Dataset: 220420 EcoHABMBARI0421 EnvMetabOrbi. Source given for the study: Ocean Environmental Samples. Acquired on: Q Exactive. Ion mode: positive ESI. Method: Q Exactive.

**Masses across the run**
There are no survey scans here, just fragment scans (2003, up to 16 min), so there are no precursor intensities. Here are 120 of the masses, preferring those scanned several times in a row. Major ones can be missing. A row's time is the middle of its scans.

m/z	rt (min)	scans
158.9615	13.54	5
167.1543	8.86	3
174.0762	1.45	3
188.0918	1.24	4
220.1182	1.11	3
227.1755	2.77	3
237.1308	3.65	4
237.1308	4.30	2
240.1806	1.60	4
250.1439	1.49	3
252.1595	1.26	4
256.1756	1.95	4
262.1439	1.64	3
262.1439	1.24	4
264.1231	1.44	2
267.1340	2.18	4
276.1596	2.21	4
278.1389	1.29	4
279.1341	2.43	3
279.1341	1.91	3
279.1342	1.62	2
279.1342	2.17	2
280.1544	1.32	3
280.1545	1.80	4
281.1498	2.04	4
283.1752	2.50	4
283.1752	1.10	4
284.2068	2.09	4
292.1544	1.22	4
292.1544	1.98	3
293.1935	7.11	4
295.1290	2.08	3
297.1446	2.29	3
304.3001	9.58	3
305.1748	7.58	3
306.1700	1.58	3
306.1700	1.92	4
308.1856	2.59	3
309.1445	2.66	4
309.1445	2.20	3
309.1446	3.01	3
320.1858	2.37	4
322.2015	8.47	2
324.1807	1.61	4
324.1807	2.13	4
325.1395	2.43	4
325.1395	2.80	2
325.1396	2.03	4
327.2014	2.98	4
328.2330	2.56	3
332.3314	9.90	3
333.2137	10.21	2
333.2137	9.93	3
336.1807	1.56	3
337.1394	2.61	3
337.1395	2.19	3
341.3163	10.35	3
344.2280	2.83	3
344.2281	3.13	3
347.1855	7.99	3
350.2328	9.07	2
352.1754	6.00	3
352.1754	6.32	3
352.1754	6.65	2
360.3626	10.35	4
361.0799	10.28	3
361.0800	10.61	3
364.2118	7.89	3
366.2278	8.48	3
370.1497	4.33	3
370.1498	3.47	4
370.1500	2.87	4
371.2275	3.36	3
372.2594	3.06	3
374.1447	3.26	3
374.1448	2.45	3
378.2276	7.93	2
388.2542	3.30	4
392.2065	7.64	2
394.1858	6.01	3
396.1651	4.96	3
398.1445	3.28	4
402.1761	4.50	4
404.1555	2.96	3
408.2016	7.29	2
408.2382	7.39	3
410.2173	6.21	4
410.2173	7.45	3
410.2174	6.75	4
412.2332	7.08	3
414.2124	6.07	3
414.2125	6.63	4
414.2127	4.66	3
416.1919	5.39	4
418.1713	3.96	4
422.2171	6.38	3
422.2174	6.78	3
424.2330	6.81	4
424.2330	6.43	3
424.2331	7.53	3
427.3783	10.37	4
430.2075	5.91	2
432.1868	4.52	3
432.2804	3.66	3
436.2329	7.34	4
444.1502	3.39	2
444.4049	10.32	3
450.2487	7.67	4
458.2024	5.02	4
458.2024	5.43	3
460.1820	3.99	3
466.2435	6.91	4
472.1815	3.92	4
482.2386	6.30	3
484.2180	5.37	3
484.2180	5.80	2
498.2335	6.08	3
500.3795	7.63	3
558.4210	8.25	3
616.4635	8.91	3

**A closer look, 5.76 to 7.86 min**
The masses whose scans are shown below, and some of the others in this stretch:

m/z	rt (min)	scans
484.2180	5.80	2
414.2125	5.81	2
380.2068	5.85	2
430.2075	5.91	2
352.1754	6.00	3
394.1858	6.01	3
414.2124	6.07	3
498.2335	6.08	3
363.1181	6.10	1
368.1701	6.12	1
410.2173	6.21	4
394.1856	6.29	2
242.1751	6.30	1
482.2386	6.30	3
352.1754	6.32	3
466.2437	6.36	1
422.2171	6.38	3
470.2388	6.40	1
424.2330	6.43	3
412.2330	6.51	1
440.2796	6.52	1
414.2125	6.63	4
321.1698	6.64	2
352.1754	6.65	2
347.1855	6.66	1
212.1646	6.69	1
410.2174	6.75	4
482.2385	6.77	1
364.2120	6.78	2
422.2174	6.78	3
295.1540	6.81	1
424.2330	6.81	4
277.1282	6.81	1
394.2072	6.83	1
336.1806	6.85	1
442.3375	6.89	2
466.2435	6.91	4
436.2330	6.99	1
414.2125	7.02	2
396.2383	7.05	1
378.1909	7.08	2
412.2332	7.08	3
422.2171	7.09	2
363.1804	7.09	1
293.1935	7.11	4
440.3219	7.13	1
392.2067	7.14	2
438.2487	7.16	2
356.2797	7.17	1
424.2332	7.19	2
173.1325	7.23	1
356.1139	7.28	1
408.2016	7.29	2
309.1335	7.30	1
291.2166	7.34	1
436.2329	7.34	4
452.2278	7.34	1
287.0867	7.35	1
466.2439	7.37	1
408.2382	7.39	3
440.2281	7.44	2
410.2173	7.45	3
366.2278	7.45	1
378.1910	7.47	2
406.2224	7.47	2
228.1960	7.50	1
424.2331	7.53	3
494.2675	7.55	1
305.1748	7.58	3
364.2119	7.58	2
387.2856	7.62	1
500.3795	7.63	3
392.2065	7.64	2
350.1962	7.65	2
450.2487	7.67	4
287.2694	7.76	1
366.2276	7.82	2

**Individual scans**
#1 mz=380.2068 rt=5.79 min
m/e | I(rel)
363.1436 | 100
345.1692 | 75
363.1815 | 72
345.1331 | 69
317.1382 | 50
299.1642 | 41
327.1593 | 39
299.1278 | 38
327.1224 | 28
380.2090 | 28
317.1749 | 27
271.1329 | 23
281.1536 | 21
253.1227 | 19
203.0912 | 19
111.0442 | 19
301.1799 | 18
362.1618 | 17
Ion C20H30NO6+, likely [M+NH4]+ of C20H26O6; structure open. Estimated probability 0.97.
Peak assignments: 111.0442 C6H7O2+; 203.0912 C9H15O5+ loss of C11H15NO; 253.1227 C17H17O2+; 271.1329 C17H19O3+; 281.1536 C19H21O2+; 299.1278 C18H19O4+; 299.1642 C19H23O3+; 301.1799 C19H25O3+ loss of CH5NO3; 317.1382 C18H21O5+; 317.1749 C19H25O4+ loss of CH5NO2; 327.1593 C20H23O4+ loss of 2 H2O + NH3; 345.1692 C20H25O5+ loss of H2O + NH3; 363.1815 C20H27O6+ loss of NH3; 380.2090 C20H30NO6+ precursor

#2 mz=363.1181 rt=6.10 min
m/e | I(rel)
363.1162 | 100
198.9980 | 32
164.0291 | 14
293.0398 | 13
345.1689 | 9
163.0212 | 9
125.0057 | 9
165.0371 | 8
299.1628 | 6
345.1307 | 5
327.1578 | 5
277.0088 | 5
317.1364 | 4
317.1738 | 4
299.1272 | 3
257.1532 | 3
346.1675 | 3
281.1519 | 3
Reads as calcium adduct ion (CaC17H25NO3S+). Estimated probability 0.68.

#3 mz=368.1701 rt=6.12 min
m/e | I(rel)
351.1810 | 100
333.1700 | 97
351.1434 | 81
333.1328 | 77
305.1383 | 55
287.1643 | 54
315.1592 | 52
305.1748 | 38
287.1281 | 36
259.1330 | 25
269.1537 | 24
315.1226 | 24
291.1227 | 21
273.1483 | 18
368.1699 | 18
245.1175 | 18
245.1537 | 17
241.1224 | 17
Ion C18H26NO7+, likely [M+NH4]+ of C18H22O7; structure open. Estimated probability 0.96.
Peak assignments: 241.1224 C16H17O2+; 245.1175 C15H17O3+ loss of C3H9NO4; 245.1537 C16H21O2+ loss of C2H5NO5; 259.1330 C16H19O3+ loss of C2H7NO4; 273.1483 C17H21O3+ loss of CH5NO4; 287.1281 C17H19O4+; 291.1227 C16H19O5+ loss of C2H7NO2; 305.1383 C17H21O5+ loss of CH5NO2; 315.1226 C18H19O5+ loss of 2 H2O + NH3; 333.1328 C18H21O6+ loss of H2O + NH3; 351.1434 C18H23O7+ loss of NH3; 368.1699 C18H26NO7+ precursor

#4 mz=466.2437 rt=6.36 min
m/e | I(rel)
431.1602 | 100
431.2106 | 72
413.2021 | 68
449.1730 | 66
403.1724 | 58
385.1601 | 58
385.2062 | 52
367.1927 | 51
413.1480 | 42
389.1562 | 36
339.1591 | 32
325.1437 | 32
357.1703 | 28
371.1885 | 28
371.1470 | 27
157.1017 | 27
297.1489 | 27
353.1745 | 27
Ion formula probably C24H36NO8+. This spectrum alone may not be enough to confirm it.

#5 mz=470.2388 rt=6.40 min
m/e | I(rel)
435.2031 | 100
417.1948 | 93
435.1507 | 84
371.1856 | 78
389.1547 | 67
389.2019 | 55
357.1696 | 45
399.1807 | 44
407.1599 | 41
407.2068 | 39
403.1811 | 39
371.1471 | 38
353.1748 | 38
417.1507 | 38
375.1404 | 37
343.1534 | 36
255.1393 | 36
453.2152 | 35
The ion is C23H36NO9+. A better scan would help confirm this. Estimated probability 0.98.
Peak assignments: 343.1534 C20H23O5+; 353.1748 C22H25O4+; 357.1696 C21H25O5+; 371.1856 C22H27O5+; 399.1807 C23H27O6+; 407.2068 C22H31O7+ loss of CH5NO2; 435.2031 C23H31O8+ loss of H2O + NH3

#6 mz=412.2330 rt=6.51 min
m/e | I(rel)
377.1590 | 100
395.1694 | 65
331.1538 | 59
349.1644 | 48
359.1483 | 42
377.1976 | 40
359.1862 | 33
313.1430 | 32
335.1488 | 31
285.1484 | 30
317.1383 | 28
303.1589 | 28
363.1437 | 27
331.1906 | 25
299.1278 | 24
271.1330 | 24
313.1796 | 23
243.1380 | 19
Ion C21H34NO7+, likely [M+NH4]+ of C21H30O7; structure open. Estimated probability 0.72.
Peak assignments: 285.1484 C18H21O3+; 299.1278 C18H19O4+; 303.1589 C18H23O4+; 313.1430 C19H21O4+; 313.1796 C20H25O3+; 317.1383 C18H21O5+; 331.1538 C19H23O5+; 331.1906 C20H27O4+; 335.1488 C18H23O6+; 349.1644 C19H25O6+; 359.1862 C21H27O5+ loss of 2 H2O + NH3

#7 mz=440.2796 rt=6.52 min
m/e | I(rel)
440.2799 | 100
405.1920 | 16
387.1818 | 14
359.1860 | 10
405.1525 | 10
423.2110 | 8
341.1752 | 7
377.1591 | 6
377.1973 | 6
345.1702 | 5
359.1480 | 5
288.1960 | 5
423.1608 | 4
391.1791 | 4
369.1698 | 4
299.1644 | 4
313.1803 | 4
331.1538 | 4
Unknown.

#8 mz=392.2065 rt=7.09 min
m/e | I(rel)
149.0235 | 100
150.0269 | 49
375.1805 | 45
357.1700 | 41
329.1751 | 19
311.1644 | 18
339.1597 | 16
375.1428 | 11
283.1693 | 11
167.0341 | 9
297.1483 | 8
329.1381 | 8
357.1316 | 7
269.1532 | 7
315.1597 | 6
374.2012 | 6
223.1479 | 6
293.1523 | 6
Ion C21H30NO6+, likely [M+NH4]+ of C21H26O6; structure open. Estimated probability 0.89.
Peak assignments: 149.0235 C8H5O3+; 167.0341 C8H7O4+; 223.1479 C17H19+ loss of C4H11NO6; 269.1532 C18H21O2+ loss of C3H9NO4; 283.1693 C19H23O2+ loss of C2H7NO4; 297.1483 C19H21O3+; 311.1644 C20H23O3+; 315.1597 C19H23O4+ loss of C2H7NO2; 329.1381 C19H21O5+; 329.1751 C20H25O4+ loss of CH5NO2; 339.1597 C21H23O4+ loss of 2 H2O + NH3; 357.1700 C21H25O5+ loss of H2O + NH3; 375.1805 C21H27O6+ loss of NH3

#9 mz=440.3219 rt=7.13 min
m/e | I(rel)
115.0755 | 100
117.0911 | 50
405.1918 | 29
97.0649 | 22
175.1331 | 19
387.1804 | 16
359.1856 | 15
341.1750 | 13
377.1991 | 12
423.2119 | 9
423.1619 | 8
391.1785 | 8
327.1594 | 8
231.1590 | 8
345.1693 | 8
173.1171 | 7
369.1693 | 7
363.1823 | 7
Ion C21H46NO8+, likely [M+NH4]+ of C21H42O8; structure open. Estimated probability 0.90. Class: Organooxygen compounds. A better scan would help confirm this.
Peak assignments: 97.0649 C6H9O+; 115.0755 C6H11O2+; 117.0911 C6H13O2+; 173.1171 C9H17O3+; 175.1331 C9H19O3+; 231.1590 C12H23O4+

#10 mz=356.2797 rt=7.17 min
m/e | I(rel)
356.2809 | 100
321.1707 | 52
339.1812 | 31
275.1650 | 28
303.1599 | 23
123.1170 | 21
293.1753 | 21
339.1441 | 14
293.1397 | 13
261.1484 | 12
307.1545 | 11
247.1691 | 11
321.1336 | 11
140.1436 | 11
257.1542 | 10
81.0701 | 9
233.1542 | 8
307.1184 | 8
The ion is C20H38NO4+. A better scan would help confirm this. Some main peaks are unassigned, so the spectrum may be mixed.

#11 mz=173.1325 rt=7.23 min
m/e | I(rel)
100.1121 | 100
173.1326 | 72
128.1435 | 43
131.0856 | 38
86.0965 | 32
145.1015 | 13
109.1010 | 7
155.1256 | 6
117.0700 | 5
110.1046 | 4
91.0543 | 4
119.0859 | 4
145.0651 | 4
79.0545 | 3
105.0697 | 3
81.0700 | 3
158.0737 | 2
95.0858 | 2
Neutral losses: C2H4 to 145.1015, C3H6 to 131.0856. By mass alone: 145.1015 C11H13+, 131.0856 C10H11+.

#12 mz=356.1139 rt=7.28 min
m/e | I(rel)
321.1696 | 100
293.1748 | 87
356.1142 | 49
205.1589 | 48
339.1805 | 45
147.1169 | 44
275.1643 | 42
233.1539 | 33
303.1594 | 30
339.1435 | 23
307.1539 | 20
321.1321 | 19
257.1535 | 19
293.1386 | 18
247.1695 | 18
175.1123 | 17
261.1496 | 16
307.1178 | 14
Reads as calcium adduct ion (CaC12H27NO6Cl+). Estimated probability 0.62.

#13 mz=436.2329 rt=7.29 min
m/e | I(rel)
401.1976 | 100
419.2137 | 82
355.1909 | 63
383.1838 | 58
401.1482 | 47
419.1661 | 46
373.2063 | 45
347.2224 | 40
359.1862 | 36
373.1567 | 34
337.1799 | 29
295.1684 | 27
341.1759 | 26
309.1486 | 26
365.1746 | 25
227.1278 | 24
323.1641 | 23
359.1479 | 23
Ion C23H34NO7+, likely [M+NH4]+ of C23H30O7; structure open. Estimated probability 0.95.
Peak assignments: 227.1278 C12H19O4+; 309.1486 C20H21O3+; 323.1641 C21H23O3+; 337.1799 C22H25O3+; 341.1759 C21H25O4+; 347.2224 C21H31O4+ loss of C2H3NO3; 355.1909 C22H27O4+; 359.1862 C21H27O5+ loss of C2H7NO2; 365.1746 C23H25O4+

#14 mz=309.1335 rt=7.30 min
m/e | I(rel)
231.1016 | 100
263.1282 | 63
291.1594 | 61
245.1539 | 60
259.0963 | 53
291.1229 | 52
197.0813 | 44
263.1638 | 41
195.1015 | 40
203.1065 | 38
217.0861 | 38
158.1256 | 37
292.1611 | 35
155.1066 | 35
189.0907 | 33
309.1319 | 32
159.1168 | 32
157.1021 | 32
Ion C16H21O6+, likely [M+H]+ of C16H20O6; structure open. Estimated probability 0.81.
Peak assignments: 155.1066 C9H15O2+ loss of C7H6O4; 157.1021 C12H13+ loss of C4H8O6; 159.1168 C12H15+ loss of C4H6O6; 189.0907 C12H13O2+ loss of C4H8O4; 195.1015 C11H15O3+ loss of C5H6O3; 197.0813 C10H13O4+ loss of C6H8O2; 203.1065 C13H15O2+ loss of C3H6O4; 217.0861 C13H13O3+ loss of C3H8O3; 231.1016 C14H15O3+ loss of C2H6O3; 259.0963 C15H15O4+; 263.1282 C15H19O4+ loss of CH2O2; 291.1229 C16H19O5+ loss of H2O; 309.1319 C16H21O6+ precursor

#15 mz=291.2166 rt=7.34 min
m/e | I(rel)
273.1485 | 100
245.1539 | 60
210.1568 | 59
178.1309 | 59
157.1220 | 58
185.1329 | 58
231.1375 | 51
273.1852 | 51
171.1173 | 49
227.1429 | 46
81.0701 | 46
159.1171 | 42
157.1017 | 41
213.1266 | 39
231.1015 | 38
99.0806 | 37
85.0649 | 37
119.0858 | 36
Ion formula probably C15H31O5+. This spectrum alone may not be enough to confirm it. Some main peaks are unassigned, so the spectrum may be mixed.

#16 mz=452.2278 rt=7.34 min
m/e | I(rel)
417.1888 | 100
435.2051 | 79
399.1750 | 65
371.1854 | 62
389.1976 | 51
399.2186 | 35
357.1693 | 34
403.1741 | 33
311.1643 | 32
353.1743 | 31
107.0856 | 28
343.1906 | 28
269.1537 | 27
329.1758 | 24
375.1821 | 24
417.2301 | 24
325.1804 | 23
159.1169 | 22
Ion C23H34NO8+, likely [M+NH4]+ of C23H30O8; structure open. Estimated probability 0.97.
Peak assignments: 107.0856 C8H11+; 159.1169 C12H15+; 269.1537 C18H21O2+ loss of C5H13NO6; 311.1643 C20H23O3+; 325.1804 C21H25O3+; 329.1758 C20H25O4+ loss of C3H9NO4; 343.1906 C21H27O4+ loss of C2H7NO4; 353.1743 C22H25O4+; 357.1693 C21H25O5+; 371.1854 C22H27O5+

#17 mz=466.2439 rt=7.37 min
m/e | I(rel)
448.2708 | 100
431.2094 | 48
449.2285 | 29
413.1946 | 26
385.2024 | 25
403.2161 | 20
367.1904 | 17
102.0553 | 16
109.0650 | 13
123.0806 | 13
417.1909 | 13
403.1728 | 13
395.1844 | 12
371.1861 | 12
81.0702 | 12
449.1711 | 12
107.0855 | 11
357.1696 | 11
Ion C24H36NO8+, likely [M+NH4]+ of C24H32O8; structure open.

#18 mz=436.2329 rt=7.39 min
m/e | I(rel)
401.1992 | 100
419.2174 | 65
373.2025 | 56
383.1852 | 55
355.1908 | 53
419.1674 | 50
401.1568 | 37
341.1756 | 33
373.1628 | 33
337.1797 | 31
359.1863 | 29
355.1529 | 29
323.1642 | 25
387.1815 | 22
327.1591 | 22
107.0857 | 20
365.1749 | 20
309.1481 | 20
Ion C23H34NO7+, likely [M+NH4]+ of C23H30O7; structure open. Estimated probability 0.92.
Peak assignments: 107.0857 C8H11+; 309.1481 C20H21O3+; 323.1642 C21H23O3+; 327.1591 C20H23O4+; 337.1797 C22H25O3+; 341.1756 C21H25O4+; 355.1908 C22H27O4+; 359.1863 C21H27O5+ loss of C2H7NO2; 365.1749 C23H25O4+; 383.1852 C23H27O5+ loss of 2 H2O + NH3; 387.1815 C22H27O6+

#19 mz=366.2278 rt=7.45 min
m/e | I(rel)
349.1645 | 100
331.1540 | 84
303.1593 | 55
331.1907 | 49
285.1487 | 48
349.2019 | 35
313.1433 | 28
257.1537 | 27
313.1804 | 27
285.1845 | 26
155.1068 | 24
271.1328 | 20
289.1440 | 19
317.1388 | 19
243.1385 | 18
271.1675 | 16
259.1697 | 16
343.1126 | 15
Ion C20H32NO5+, likely [M+NH4]+ of C20H28O5; structure open. Estimated probability 0.95.
Peak assignments: 155.1068 C9H15O2+; 257.1537 C17H21O2+; 259.1697 C17H23O2+ loss of C3H9NO3; 271.1328 C17H19O3+; 285.1487 C18H21O3+; 285.1845 C19H25O2+; 289.1440 C17H21O4+; 303.1593 C18H23O4+; 313.1804 C20H25O3+ loss of 2 H2O + NH3; 331.1907 C20H27O4+ loss of H2O + NH3; 349.2019 C20H29O5+ loss of NH3

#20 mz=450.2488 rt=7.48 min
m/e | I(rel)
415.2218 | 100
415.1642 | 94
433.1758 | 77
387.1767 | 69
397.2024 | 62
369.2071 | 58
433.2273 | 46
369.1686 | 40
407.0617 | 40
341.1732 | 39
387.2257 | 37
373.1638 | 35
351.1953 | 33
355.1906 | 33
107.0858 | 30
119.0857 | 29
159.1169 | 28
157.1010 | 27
The ion is C24H36NO7+.

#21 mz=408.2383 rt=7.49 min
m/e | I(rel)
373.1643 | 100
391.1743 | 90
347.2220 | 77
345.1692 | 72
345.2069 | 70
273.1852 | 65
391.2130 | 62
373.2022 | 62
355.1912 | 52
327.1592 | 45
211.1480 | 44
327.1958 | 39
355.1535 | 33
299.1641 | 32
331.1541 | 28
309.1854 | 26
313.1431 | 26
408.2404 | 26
Ion C22H34NO6+, likely [M+NH4]+ of C22H30O6; structure open. Estimated probability 0.90.
Peak assignments: 211.1480 C16H19+ loss of C6H15NO6; 273.1852 C18H25O2+ loss of C4H9NO4; 299.1641 C19H23O3+; 309.1854 C21H25O2+; 313.1431 C19H21O4+; 327.1592 C20H23O4+; 327.1958 C21H27O3+; 331.1541 C19H23O5+; 345.1692 C20H25O5+; 345.2069 C21H29O4+ loss of CH5NO2; 347.2220 C21H31O4+ loss of CH3NO2; 355.1912 C22H27O4+ loss of 2 H2O + NH3; 373.2022 C22H29O5+ loss of H2O + NH3; 391.2130 C22H31O6+ loss of NH3; 408.2404 C22H34NO6+ precursor

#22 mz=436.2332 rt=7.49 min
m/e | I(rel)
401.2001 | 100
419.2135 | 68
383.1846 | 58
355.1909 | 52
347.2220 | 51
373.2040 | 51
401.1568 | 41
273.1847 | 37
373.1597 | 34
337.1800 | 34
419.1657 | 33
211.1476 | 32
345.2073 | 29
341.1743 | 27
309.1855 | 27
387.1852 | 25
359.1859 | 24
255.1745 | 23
Ion C23H34NO7+, likely [M+NH4]+ of C23H30O7; structure open. Estimated probability 0.91.
Peak assignments: 211.1476 C16H19+; 255.1745 C18H23O+ loss of C5H11NO6; 273.1847 C18H25O2+ loss of C5H9NO5; 309.1855 C21H25O2+; 337.1800 C22H25O3+; 341.1743 C21H25O4+; 345.2073 C21H29O4+ loss of C2H5NO3; 347.2220 C21H31O4+ loss of C2H3NO3; 355.1909 C22H27O4+; 359.1859 C21H27O5+ loss of C2H7NO2; 383.1846 C23H27O5+ loss of 2 H2O + NH3

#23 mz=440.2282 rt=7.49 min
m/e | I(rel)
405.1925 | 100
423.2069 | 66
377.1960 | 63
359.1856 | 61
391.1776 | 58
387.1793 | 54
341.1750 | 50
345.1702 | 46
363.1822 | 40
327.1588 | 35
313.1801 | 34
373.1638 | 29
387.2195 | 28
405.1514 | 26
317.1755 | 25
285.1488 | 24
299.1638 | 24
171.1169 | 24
Ion C22H34NO8+, likely [M+NH4]+ of C22H30O8; structure open. Estimated probability 0.94.
Peak assignments: 171.1169 C13H15+; 299.1638 C19H23O3+; 313.1801 C20H25O3+; 317.1755 C19H25O4+ loss of C3H9NO4; 327.1588 C20H23O4+; 341.1750 C21H25O4+; 345.1702 C20H25O5+; 359.1856 C21H27O5+; 377.1960 C21H29O6+ loss of CH5NO2

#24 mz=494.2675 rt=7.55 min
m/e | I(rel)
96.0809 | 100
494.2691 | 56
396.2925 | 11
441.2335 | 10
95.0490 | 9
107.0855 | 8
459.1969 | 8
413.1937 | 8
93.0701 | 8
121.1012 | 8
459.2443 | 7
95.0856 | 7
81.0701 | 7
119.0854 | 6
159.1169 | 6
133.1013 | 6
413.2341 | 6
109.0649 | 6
By mass alone: 159.1169 C12H15+, 133.1013 C10H13+, 121.1012 C9H13+, 119.0854 C9H11+, 109.0649 C7H9O+, 107.0855 C8H11+, 96.0809 C6H10N+, 95.0856 C7H11+, 95.0490 C6H7O+, 93.0701 C7H9+, 81.0701 C6H9+. Formula candidates: C26H41NO6P+, score 0.09.

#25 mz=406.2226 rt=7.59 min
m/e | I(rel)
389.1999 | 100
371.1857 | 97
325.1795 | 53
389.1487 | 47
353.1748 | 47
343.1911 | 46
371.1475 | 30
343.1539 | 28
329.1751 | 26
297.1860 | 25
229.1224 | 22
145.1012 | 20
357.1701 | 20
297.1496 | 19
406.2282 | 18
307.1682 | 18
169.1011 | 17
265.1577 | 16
Ion C22H32NO6+, likely [M+NH4]+ of C22H28O6; structure open. Estimated probability 0.96.
Peak assignments: 145.1012 C11H13+; 169.1011 C13H13+; 229.1224 C15H17O2+ loss of C7H15NO4; 297.1496 C19H21O3+; 297.1860 C20H25O2+ loss of C2H7NO4; 325.1795 C21H25O3+; 329.1751 C20H25O4+ loss of C2H7NO2; 343.1539 C20H23O5+; 343.1911 C21H27O4+ loss of CH5NO2; 353.1748 C22H25O4+ loss of 2 H2O + NH3; 357.1701 C21H25O5+; 371.1857 C22H27O5+ loss of H2O + NH3

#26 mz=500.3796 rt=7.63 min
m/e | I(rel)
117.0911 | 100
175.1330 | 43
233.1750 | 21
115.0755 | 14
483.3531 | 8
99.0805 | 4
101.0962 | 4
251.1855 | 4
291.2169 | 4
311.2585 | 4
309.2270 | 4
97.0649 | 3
[M+NH4]+ of C24H50O9, probably PPG (8), CC(O)COC(C)COC(C)COC(C)COC(C)COC(C)COC(C)COC(C)CO. Estimated probability 0.77. Class: Organooxygen compounds.
Possible structures for C24H50O9 [M+NH4]+ (probability): PPG (8), CC(O)COC(C)COC(C)COC(C)COC(C)COC(C)COC(C)COC(C)CO, p=0.77; OCCCOCCCOCCCOCCCOCCCOCCCOCCCOCCCO, p=0.05; CC(O)COC(C)COC(C)COC(C)COCC(C)OCC(C)OCC(C)OCC(C)O, p=0.04; other, p=0.14
Peak assignments: 99.0805 C6H11O+; 101.0962 C6H13O+; 115.0755 C6H11O2+; 117.0911 C6H13O2+; 175.1330 C9H19O3+; 233.1750 C12H25O4+; 251.1855 C12H27O5+; 483.3531 C24H51O9+ loss of NH3

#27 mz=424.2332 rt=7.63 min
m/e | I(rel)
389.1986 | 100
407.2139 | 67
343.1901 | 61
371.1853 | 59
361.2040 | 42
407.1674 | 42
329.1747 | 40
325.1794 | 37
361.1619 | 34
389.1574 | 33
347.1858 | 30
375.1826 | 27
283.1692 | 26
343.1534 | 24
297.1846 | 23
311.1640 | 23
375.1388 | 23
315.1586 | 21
Ion C22H34NO7+, likely [M+NH4]+ of C22H30O7; structure open. Estimated probability 0.94.
Peak assignments: 283.1692 C19H23O2+; 297.1846 C20H25O2+; 311.1640 C20H23O3+; 315.1586 C19H23O4+; 325.1794 C21H25O3+; 329.1747 C20H25O4+; 343.1534 C20H23O5+; 343.1901 C21H27O4+; 347.1858 C20H27O5+ loss of C2H7NO2; 371.1853 C22H27O5+ loss of 2 H2O + NH3

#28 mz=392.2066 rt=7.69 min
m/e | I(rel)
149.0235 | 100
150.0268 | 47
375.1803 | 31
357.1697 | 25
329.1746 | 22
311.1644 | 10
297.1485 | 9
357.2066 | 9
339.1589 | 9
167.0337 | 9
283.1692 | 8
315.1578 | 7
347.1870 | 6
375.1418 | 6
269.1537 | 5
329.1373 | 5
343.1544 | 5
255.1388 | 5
Ion C21H30NO6+, likely [M+NH4]+ of C21H26O6; structure open. Estimated probability 0.90.
Peak assignments: 149.0235 C8H5O3+; 167.0337 C8H7O4+; 255.1388 C17H19O2+ loss of C4H11NO4; 269.1537 C18H21O2+ loss of C3H9NO4; 283.1692 C19H23O2+ loss of C2H7NO4; 297.1485 C19H21O3+; 311.1644 C20H23O3+; 329.1746 C20H25O4+ loss of CH5NO2; 339.1589 C21H23O4+ loss of 2 H2O + NH3; 343.1544 C20H23O5+; 357.1697 C21H25O5+ loss of H2O + NH3; 375.1803 C21H27O6+ loss of NH3

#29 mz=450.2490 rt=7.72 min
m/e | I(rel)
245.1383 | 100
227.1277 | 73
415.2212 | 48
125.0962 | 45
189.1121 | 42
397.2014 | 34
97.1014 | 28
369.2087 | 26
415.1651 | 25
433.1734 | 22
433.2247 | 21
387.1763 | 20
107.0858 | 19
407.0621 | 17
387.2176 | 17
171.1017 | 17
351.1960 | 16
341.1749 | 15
Ion C24H36NO7+, likely [M+NH4]+ of C24H32O7; structure open. Estimated probability 0.81.
Peak assignments: 97.1014 C7H13+; 107.0858 C8H11+; 125.0962 C8H13O+; 171.1017 C9H15O3+; 189.1121 C9H17O4+; 227.1277 C12H19O4+; 245.1383 C12H21O5+; 341.1749 C21H25O4+; 351.1960 C23H27O3+; 387.2176 C23H31O5+ loss of CH5NO2; 397.2014 C24H29O5+ loss of 2 H2O + NH3

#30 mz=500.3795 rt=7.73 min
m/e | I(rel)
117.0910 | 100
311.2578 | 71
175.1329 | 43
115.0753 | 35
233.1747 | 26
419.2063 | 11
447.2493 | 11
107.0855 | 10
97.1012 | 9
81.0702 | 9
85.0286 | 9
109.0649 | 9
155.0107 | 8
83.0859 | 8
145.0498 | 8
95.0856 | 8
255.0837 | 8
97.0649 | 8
Likely PPG (8), CC(O)COC(C)COC(C)COC(C)COC(C)COC(C)COC(C)COC(C)CO or a close isomer (C24H50O9, [M+NH4]+). Estimated probability 0.74.
Possible structures for C24H50O9 [M+NH4]+ (probability): PPG (8), CC(O)COC(C)COC(C)COC(C)COC(C)COC(C)COC(C)COC(C)CO, p=0.43; other, p=0.57
Peak assignments: 81.0702 C6H9+; 83.0859 C6H11+; 85.0286 C4H5O2+; 95.0856 C7H11+; 97.0649 C6H9O+; 97.1012 C7H13+; 107.0855 C8H11+; 109.0649 C7H9O+; 115.0753 C6H11O2+; 117.0910 C6H13O2+; 145.0498 C6H9O4+; 175.1329 C9H19O3+; 233.1747 C12H25O4+

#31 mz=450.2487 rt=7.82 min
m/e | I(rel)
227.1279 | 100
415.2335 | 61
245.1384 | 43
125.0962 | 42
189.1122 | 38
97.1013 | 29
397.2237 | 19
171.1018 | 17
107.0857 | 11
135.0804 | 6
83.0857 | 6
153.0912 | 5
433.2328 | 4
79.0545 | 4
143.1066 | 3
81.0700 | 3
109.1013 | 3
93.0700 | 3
Ion C24H36NO7+, likely [M+NH4]+ of C24H32O7; structure open. Estimated probability 0.81.
Peak assignments: 79.0545 C6H7+; 83.0857 C6H11+; 97.1013 C7H13+; 107.0857 C8H11+; 125.0962 C8H13O+; 135.0804 C9H11O+; 153.0912 C9H13O2+; 171.1018 C9H15O3+; 189.1122 C9H17O4+; 227.1279 C12H19O4+; 245.1384 C12H21O5+; 397.2237 C21H33O7+ loss of C3H3N

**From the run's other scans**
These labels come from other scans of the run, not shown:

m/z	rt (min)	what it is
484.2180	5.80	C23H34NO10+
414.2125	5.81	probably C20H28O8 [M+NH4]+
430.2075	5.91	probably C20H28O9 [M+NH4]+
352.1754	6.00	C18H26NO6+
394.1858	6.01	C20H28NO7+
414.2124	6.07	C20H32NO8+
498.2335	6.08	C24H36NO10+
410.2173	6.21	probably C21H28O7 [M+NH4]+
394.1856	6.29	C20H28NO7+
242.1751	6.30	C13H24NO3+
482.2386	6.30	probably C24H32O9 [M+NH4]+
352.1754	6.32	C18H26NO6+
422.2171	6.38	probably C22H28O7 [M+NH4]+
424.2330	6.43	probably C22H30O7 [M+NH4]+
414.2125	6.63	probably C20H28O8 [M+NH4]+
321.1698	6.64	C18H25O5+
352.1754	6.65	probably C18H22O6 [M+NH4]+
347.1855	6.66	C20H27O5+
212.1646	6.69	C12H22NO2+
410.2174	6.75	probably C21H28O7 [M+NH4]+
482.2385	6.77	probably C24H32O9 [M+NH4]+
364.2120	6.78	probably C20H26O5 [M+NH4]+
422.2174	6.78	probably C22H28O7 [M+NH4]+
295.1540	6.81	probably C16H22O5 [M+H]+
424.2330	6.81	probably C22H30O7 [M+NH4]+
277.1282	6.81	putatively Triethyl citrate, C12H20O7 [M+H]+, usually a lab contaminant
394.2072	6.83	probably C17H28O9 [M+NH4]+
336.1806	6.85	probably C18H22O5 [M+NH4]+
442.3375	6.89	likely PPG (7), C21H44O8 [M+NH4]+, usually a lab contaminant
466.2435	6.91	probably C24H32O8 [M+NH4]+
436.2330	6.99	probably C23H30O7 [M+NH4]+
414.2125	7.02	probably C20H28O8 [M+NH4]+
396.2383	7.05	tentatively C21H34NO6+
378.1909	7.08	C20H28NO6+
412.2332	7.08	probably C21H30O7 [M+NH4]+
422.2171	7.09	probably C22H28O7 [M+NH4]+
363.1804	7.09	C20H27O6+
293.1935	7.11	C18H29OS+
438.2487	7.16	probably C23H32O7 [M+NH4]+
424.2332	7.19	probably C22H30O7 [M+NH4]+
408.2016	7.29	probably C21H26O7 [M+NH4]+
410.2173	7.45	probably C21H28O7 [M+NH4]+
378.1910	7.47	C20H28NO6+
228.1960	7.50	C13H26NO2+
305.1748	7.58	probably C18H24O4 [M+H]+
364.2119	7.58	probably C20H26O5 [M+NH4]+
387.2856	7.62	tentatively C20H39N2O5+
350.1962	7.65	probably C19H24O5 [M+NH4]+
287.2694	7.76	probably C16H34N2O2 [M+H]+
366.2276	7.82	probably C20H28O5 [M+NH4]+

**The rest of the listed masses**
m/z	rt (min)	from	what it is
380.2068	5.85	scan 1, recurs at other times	probably C20H26O6 [M+NH4]+ (perhaps background, or a peak's tail)
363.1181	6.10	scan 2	probably a calcium adduct ion
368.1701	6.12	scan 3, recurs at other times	probably C18H22O7 [M+NH4]+ (perhaps background, or a peak's tail)
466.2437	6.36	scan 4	tentatively C24H36NO8+
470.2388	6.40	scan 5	probably C23H36NO9+
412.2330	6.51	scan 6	probably C21H30O7 [M+NH4]+
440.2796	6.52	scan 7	unassigned
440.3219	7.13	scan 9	probably C21H42O8 [M+NH4]+
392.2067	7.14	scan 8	probably C21H26O6 [M+NH4]+
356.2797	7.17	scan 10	probably C20H38NO4+ (the spectrum may be mixed)
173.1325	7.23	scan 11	unassigned
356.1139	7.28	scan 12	probably a calcium adduct ion
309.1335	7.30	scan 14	probably C16H20O6 [M+H]+
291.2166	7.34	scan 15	tentatively C15H31O5+ (the spectrum may be mixed)
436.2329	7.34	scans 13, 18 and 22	probably C23H30O7 [M+NH4]+
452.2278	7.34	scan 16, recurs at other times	probably C23H30O8 [M+NH4]+ (perhaps background, or a peak's tail)
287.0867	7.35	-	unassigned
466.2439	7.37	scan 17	probably C24H32O8 [M+NH4]+
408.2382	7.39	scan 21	probably C22H30O6 [M+NH4]+
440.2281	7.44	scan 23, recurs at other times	probably C22H30O8 [M+NH4]+ (perhaps background, or a peak's tail)
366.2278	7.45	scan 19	probably C20H28O5 [M+NH4]+
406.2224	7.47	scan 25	probably C22H28O6 [M+NH4]+
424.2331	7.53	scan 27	probably C22H30O7 [M+NH4]+
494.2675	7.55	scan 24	unassigned
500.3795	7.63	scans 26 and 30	likely PPG (8), C24H50O9 [M+NH4]+, usually a lab contaminant
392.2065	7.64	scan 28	probably C21H26O6 [M+NH4]+
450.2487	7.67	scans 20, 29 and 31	probably C24H32O7 [M+NH4]+